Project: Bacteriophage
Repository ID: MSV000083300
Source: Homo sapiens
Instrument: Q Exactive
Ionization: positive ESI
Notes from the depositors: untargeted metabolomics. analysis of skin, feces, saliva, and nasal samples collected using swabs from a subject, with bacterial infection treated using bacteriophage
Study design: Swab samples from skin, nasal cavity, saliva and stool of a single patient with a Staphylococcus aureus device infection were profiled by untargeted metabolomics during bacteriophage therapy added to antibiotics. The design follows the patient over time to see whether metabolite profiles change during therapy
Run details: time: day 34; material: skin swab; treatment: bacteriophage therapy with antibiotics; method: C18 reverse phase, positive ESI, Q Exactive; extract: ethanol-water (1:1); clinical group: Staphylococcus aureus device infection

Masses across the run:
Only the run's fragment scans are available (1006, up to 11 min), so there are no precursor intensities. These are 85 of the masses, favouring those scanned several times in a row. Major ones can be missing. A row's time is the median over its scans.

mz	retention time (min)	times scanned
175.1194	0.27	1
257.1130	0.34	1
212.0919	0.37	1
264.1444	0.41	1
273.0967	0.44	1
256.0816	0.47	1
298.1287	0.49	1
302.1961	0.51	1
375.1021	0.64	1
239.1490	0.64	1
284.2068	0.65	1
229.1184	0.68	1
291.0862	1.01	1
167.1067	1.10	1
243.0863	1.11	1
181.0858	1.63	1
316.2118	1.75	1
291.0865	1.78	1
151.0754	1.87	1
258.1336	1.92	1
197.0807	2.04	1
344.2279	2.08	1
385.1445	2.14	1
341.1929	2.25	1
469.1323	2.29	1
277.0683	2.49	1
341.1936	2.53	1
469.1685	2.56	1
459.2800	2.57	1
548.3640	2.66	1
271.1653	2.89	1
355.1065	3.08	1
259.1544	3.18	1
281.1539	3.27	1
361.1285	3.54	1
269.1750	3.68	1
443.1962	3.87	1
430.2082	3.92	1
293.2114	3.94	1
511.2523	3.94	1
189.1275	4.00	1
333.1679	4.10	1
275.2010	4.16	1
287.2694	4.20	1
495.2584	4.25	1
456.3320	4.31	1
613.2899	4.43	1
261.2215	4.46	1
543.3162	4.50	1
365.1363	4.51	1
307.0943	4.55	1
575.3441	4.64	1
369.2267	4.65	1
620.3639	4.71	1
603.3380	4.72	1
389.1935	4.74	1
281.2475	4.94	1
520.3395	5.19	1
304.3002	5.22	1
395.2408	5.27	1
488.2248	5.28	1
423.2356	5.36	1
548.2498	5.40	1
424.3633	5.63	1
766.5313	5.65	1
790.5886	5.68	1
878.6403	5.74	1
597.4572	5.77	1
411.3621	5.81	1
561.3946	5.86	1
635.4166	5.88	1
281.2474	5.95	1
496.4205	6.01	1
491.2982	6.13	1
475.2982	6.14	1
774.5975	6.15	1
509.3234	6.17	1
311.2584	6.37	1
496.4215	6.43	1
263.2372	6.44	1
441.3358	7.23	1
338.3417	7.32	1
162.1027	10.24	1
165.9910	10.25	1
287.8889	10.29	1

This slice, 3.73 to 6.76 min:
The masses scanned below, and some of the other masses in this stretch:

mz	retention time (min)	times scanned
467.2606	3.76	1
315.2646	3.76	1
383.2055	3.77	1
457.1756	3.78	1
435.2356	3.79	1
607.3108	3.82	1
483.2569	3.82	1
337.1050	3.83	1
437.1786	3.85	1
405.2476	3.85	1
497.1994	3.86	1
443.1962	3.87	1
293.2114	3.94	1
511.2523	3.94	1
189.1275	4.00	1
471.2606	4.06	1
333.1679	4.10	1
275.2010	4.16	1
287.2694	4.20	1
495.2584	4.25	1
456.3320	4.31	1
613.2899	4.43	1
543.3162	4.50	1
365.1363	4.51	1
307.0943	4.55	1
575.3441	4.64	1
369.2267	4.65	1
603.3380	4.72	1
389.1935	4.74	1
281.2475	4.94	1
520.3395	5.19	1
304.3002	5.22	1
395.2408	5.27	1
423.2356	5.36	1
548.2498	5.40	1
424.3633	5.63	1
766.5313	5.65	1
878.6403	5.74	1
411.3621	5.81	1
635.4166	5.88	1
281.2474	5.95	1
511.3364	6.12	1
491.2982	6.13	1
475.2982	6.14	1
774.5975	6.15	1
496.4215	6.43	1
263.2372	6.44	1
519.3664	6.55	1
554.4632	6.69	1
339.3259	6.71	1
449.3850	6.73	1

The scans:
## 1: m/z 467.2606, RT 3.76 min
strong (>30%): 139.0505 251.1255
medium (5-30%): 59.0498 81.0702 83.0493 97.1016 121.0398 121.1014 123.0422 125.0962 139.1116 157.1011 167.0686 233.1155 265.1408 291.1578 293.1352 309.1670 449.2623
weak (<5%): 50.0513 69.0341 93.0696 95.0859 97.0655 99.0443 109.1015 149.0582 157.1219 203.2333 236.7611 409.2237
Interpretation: Best ion formula, uncertain: C23H40NaO8+.
Fragment ions:
  59.0498 C3H7O+
  81.0702 C6H9+
  83.0493 C5H7O+
  93.0696 C7H9+
  97.0655 C6H9O+
  97.1016 C7H13+
  109.1015 C8H13+
  121.1014 C9H13+
  123.0422 C5H8NaO2+
  125.0962 C8H13O+
  139.1116 C9H15O+
  157.1011 C12H13+
  157.1219 C9H17O2+
  167.0686 C7H12NaO3+
  233.1155 C12H18NaO3+
  251.1255 C12H20NaO4+
  265.1408 C13H22NaO4+
  291.1578 C15H24NaO4+ (loss of C8H16O4)
  309.1670 C15H26NaO5+ (loss of C8H14O3)

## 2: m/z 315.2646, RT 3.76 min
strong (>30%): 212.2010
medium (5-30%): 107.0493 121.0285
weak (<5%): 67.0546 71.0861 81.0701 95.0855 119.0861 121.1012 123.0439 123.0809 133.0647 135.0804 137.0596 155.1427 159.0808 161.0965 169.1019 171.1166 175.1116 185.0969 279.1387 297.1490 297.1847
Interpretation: Tentatively 2-[3-(decanoylamino)propyl-dimethylazaniumyl]acetate, CCCCCCCCCC(=O)NCCC[N+](C)(C)CC(=O)[O-] (C17H34N2O3, [M+H]+). Likely class: Carboxylic acids and derivatives.
Possible structures for C17H34N2O3 [M+H]+ (probability):
  2-[3-(decanoylamino)propyl-dimethylazaniumyl]acetate, CCCCCCCCCC(=O)NCCC[N+](C)(C)CC(=O)[O-], p=0.62
  none of these, p=0.38
Fragment ions:
  107.0493 C7H7O+
  121.0285 C7H5O2+
  155.1427 C10H19O+ (loss of C7H16N2O2)
  159.0808 C11H11O+
  212.2010 C13H26NO+ (loss of C4H9NO2)

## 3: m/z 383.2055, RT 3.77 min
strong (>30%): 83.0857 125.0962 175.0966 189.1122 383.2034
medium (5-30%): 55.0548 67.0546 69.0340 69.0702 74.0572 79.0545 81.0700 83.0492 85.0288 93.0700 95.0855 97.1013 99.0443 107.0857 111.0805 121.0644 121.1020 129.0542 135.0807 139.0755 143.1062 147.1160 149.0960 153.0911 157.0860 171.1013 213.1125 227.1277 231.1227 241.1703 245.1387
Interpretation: Fragments with one fitting formula: 171.1013 C9H15O3+, 157.0860 C8H13O3+, 153.0911 C9H13O2+, 149.0960 C10H13O+, 139.0755 C8H11O2+, 135.0807 C9H11O+, 125.0962 C8H13O+, 121.0644 C8H9O+, 111.0805 C7H11O+, 107.0857 C8H11+, 99.0443 C5H7O2+, 97.1013 C7H13+, 95.0855 C7H11+, 93.0700 C7H9+, 85.0288 C4H5O2+, 83.0857 C6H11+, 83.0492 C5H7O+, 81.0700 C6H9+, 79.0545 C6H7+, 69.0702 C5H9+, 69.0340 C4H5O+, 67.0546 C5H7+. Tentative formulas, best first: C20H31O7+, score 0.26.

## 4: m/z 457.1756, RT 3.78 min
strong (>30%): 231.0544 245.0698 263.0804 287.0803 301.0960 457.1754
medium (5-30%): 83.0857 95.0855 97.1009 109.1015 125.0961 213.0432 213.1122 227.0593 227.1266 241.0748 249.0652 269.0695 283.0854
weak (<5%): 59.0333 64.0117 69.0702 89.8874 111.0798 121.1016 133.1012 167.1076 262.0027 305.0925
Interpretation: Fragments with one fitting formula: 133.1012 C10H13+, 125.0961 C8H13O+, 121.1016 C9H13+, 109.1015 C8H13+, 97.1009 C7H13+, 95.0855 C7H11+, 83.0857 C6H11+, 69.0702 C5H9+. Tentative formulas, best first: C19H29N4O7S+, score 0.25.

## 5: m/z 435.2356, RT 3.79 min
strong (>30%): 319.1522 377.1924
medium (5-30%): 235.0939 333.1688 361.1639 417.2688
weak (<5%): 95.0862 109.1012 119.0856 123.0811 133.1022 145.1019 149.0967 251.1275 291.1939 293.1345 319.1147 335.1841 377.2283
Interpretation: Best ion formula, uncertain: C22H36NaO7+.
Fragment ions:
  235.0939 C11H16NaO4+
  291.1939 C16H28NaO3+ (loss of C6H8O4)
  319.1147 C15H20NaO6+ (loss of C7H16O)
  319.1522 C16H24NaO5+ (loss of C6H12O2)
  335.1841 C17H28NaO5+ (loss of C5H8O2)

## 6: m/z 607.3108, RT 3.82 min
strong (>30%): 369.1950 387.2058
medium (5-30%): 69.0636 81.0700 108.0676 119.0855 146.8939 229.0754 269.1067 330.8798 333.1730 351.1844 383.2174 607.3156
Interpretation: C33H43N4O7+; most likely C33H42N4O7 as [M+H]+. No structure assigned. This scan alone may not settle the call.
Fragment ions:
  81.0700 C6H9+
  119.0855 C9H11+
  229.0754 C16H9N2+
  269.1067 C19H13N2+
  333.1730 C22H23NO2+•
  351.1844 C22H25NO3+•
  369.1950 C22H27NO4+•
  383.2174 C19H31N2O6+
  387.2058 C25H27N2O2+
  607.3156 C33H43N4O7+ precursor

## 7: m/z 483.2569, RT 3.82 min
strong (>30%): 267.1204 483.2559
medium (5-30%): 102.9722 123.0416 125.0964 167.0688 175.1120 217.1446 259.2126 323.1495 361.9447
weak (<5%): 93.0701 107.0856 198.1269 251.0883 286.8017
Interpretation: Best ion formula, uncertain: C23H40NaO9+. This ion alone may not settle the call.
Fragment ions:
  93.0701 C7H9+
  107.0856 C8H11+
  123.0416 C5H8NaO2+
  125.0964 C8H13O+
  167.0688 C7H12NaO3+
  175.1120 C12H15O+
  217.1446 C11H21O4+
  251.0883 C11H16NaO5+
  267.1204 C12H20NaO5+
  483.2559 C23H40NaO9+ precursor

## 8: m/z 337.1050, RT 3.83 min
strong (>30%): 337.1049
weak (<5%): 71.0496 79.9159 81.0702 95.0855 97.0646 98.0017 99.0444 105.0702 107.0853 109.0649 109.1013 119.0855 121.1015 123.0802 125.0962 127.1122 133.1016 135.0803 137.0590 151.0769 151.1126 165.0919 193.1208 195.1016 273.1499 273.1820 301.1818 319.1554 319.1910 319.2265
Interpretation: Best ion formula, uncertain: C18H18NaO5+.
Fragment ions:
  71.0496 C4H7O+
  81.0702 C6H9+
  95.0855 C7H11+
  97.0646 C6H9O+
  99.0444 C5H7O2+
  105.0702 C8H9+
  107.0853 C8H11+
  109.0649 C7H9O+
  109.1013 C8H13+
  119.0855 C9H11+
  121.1015 C9H13+
  123.0802 C8H11O+
  125.0962 C8H13O+
  133.1016 C10H13+
  135.0803 C9H11O+
  137.0590 C8H9O2+
  151.1126 C10H15O+ (loss of C8H3NaO4)
  165.0919 C10H13O2+ (loss of C8H5NaO3)
  195.1016 C11H15O3+ (loss of C7H3NaO2)
  337.1049 C18H18NaO5+ precursor

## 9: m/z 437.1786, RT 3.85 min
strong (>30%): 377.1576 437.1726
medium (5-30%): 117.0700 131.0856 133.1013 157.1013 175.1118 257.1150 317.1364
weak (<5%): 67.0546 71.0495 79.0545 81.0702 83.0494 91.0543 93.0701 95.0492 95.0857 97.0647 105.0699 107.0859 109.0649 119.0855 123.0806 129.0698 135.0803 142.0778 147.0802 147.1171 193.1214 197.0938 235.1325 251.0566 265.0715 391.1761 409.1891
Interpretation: Precursor loses C2H4O2 to 377.1576. Fragments with one fitting formula: 157.1013 C12H13+, 133.1013 C10H13+, 131.0856 C10H11+, 129.0698 C10H9+, 117.0700 C9H9+, 105.0699 C8H9+, 95.0492 C6H7O+, 91.0543 C7H7+. Tentative formulas, best first: C20H30NaO9+, score 0.37.

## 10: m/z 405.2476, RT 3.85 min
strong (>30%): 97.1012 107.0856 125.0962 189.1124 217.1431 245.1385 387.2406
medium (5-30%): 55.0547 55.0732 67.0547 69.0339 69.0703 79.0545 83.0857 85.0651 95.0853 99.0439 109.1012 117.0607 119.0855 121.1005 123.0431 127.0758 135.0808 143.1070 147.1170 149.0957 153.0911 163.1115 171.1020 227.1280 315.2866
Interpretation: Best ion formula, uncertain: C20H37O8+.
Fragment ions:
  55.0547 C4H7+
  67.0547 C5H7+
  69.0339 C4H5O+
  69.0703 C5H9+
  79.0545 C6H7+
  83.0857 C6H11+
  85.0651 C5H9O+
  95.0853 C7H11+
  97.1012 C7H13+
  99.0439 C5H7O2+
  107.0856 C8H11+
  109.1012 C8H13+
  119.0855 C9H11+
  121.1005 C9H13+
  125.0962 C8H13O+
  127.0758 C7H11O2+
  135.0808 C9H11O+
  143.1070 C8H15O2+
  147.1170 C11H15+
  149.0957 C10H13O+
  153.0911 C9H13O2+
  163.1115 C11H15O+
  171.1020 C9H15O3+
  189.1124 C9H17O4+
  217.1431 C11H21O4+ (loss of C9H16O4)
  227.1280 C12H19O4+ (loss of C8H18O4)
  245.1385 C12H21O5+ (loss of C8H16O3)

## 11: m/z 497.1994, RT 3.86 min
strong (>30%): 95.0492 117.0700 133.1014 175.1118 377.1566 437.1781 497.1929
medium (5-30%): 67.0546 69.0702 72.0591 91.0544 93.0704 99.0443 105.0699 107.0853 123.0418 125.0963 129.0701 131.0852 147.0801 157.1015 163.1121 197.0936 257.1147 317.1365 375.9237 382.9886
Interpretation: Precursor loses C2H4O2 to 437.1781, C6H12O6 to 317.1365. Fragments with one fitting formula: 163.1121 C11H15O+, 157.1015 C12H13+, 147.0801 C10H11O+, 133.1014 C10H13+, 131.0852 C10H11+, 129.0701 C10H9+, 125.0963 C8H13O+, 117.0700 C9H9+, 107.0853 C8H11+, 105.0699 C8H9+, 99.0443 C5H7O2+, 95.0492 C6H7O+, 93.0704 C7H9+, 91.0544 C7H7+, 69.0702 C5H9+, 67.0546 C5H7+. Possible markers: 91.0544 (benzyl or tropylium). Tentative formulas, best first: C22H34NaO11+, score 0.39.

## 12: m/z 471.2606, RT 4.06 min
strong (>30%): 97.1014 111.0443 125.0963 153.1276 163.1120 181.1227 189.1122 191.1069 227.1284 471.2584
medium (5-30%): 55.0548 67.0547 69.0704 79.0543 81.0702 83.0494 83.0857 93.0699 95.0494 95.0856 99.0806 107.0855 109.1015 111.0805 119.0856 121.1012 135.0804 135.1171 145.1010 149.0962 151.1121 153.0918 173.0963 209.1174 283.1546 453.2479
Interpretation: Best ion formula, uncertain: C24H39O9+.
Fragment ions:
  55.0548 C4H7+
  67.0547 C5H7+
  69.0704 C5H9+
  79.0543 C6H7+
  81.0702 C6H9+
  83.0494 C5H7O+
  83.0857 C6H11+
  93.0699 C7H9+
  95.0494 C6H7O+
  95.0856 C7H11+
  97.1014 C7H13+
  99.0806 C6H11O+
  107.0855 C8H11+
  109.1015 C8H13+
  111.0443 C6H7O2+
  111.0805 C7H11O+
  119.0856 C9H11+
  121.1012 C9H13+
  125.0963 C8H13O+
  135.0804 C9H11O+
  135.1171 C10H15+
  145.1010 C11H13+
  149.0962 C10H13O+
  151.1121 C10H15O+
  153.0918 C9H13O2+
  153.1276 C10H17O+
  163.1120 C11H15O+
  173.0963 C12H13O+
  181.1227 C11H17O2+
  189.1122 C9H17O4+
  191.1069 C12H15O2+
  209.1174 C12H17O3+
  227.1284 C12H19O4+
  283.1546 C15H23O5+ (loss of C9H16O4)
  453.2479 C24H37O8+ (loss of H2O)
  471.2584 C24H39O9+ precursor

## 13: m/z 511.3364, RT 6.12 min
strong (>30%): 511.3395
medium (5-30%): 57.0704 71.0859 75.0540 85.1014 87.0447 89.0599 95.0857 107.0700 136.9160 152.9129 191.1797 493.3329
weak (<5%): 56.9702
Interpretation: Fragments with one fitting formula: 107.0700 C4H11O3+, 95.0857 C7H11+, 89.0599 C4H9O2+, 85.1014 C6H13+, 71.0859 C5H11+, 57.0704 C4H9+. Possible markers: 89.0599 (polyethylene glycol unit).

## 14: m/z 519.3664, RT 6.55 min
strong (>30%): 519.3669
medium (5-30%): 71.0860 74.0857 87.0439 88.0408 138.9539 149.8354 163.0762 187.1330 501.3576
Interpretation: Best ion formula, uncertain: C29H52NaO6+. This ion alone may not settle the call.
Fragment ions:
  71.0860 C5H11+
  87.0439 C4H7O2+
  163.0762 C10H11O2+
  187.1330 C10H19O3+
  519.3669 C29H52NaO6+ precursor

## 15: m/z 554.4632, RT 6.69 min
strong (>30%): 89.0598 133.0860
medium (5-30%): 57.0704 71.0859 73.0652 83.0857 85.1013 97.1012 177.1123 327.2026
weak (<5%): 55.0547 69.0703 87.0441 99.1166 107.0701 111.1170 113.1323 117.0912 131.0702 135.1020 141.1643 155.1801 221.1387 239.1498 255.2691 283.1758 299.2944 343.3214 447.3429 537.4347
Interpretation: [M+NH4]+ of C29H60O8; a weak lead is CCCCCCCCCCCCCCCOCCOCCOCCOCCOCCOCCOCCO or something close to it. Likely class: Organooxygen compounds.
Fragment ions:
  57.0704 C4H9+
  71.0859 C5H11+
  73.0652 C4H9O+
  83.0857 C6H11+
  85.1013 C6H13+
  97.1012 C7H13+
  111.1170 C8H15+
  117.0912 C6H13O2+
  327.2026 C14H31O8+

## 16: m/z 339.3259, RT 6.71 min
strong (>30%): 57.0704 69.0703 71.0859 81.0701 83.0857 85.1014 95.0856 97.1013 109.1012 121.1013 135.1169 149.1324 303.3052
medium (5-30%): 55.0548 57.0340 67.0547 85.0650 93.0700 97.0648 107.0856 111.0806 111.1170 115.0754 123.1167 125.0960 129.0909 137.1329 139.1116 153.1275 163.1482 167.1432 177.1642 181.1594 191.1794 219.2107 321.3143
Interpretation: C22H43O2+; most likely C22H44O3 as [M+H-H2O]+. No structure assigned. Likely class: Fatty Acyls.
Fragment ions:
  55.0548 C4H7+
  57.0340 C3H5O+
  57.0704 C4H9+
  67.0547 C5H7+
  69.0703 C5H9+
  71.0859 C5H11+
  81.0701 C6H9+
  83.0857 C6H11+
  85.0650 C5H9O+
  85.1014 C6H13+
  93.0700 C7H9+
  95.0856 C7H11+
  97.0648 C6H9O+
  97.1013 C7H13+
  107.0856 C8H11+
  109.1012 C8H13+
  111.0806 C7H11O+
  111.1170 C8H15+
  115.0754 C6H11O2+
  121.1013 C9H13+
  123.1167 C9H15+
  125.0960 C8H13O+
  129.0909 C7H13O2+
  135.1169 C10H15+
  137.1329 C10H17+
  139.1116 C9H15O+
  149.1324 C11H17+
  153.1275 C10H17O+ (loss of C12H26O)
  163.1482 C12H19+
  167.1432 C11H19O+ (loss of C11H24O)
  177.1642 C13H21+
  181.1594 C12H21O+ (loss of C10H22O)
  303.3052 C22H39+ (loss of 2 H2O)

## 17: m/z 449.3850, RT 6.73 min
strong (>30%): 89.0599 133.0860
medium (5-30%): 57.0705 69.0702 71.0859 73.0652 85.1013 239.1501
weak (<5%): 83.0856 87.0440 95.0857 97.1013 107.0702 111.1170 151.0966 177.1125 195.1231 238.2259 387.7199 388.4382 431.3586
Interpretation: [M+H]+ of C25H52O6; a weak lead is CCCCCCCCCCCCCCCOCCOCCOCCOCCOCCO or something close to it. Likely class: Organooxygen compounds.
Fragment ions:
  57.0705 C4H9+
  69.0702 C5H9+
  71.0859 C5H11+
  73.0652 C4H9O+
  85.1013 C6H13+
  97.1013 C7H13+
  239.1501 C10H23O6+

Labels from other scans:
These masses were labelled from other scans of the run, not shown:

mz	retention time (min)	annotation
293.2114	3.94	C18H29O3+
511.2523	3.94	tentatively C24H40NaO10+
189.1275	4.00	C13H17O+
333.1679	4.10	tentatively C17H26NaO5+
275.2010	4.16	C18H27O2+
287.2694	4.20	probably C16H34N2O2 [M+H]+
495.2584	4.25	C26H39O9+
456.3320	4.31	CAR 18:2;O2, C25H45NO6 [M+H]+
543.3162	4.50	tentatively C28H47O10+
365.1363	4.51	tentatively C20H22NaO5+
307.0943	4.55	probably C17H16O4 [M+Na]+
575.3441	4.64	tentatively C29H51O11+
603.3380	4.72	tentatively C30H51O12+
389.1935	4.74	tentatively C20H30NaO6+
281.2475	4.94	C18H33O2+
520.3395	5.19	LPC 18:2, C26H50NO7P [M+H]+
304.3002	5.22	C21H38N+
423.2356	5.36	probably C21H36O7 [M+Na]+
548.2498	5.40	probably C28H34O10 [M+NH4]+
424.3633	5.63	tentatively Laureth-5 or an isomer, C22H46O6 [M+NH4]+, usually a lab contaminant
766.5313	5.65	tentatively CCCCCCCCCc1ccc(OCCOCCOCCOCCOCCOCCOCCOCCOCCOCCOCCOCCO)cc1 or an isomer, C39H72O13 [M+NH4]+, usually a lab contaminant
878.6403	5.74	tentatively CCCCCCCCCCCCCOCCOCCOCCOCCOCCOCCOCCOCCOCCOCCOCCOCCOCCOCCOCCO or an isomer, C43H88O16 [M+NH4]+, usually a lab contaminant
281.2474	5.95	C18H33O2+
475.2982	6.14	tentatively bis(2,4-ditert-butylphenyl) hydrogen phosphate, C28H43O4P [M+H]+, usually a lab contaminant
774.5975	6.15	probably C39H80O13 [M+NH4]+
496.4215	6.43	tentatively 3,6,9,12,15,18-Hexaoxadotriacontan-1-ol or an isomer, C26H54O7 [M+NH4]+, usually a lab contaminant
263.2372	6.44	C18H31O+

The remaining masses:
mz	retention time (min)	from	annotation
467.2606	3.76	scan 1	tentatively C23H40NaO8+
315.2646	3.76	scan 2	tentatively 2-[3-(decanoylamino)propyl-dimethylazaniumyl]acetate, C17H34N2O3 [M+H]+, usually a lab contaminant
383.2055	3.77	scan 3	unlabelled
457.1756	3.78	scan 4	unlabelled
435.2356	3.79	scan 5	tentatively C22H36NaO7+
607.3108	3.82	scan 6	probably C33H42N4O7 [M+H]+
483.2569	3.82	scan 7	tentatively C23H40NaO9+
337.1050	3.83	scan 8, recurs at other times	tentatively C18H18NaO5+ (perhaps background, or a peak's tail)
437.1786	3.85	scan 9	unlabelled
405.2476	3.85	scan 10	tentatively C20H37O8+
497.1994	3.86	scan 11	unlabelled
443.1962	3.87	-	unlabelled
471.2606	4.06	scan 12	tentatively C24H39O9+
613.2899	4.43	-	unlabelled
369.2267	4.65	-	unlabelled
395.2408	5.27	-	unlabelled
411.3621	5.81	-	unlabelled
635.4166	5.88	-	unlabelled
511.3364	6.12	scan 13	unlabelled
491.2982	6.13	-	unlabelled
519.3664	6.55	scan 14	tentatively C29H52NaO6+
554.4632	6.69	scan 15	tentatively CCCCCCCCCCCCCCCOCCOCCOCCOCCOCCOCCOCCO or an isomer, C29H60O8 [M+NH4]+, usually a lab contaminant
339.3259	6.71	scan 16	probably C22H44O3 [M+H-H2O]+
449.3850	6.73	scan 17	tentatively CCCCCCCCCCCCCCCOCCOCCOCCOCCOCCO or an isomer, C25H52O6 [M+H]+, usually a lab contaminant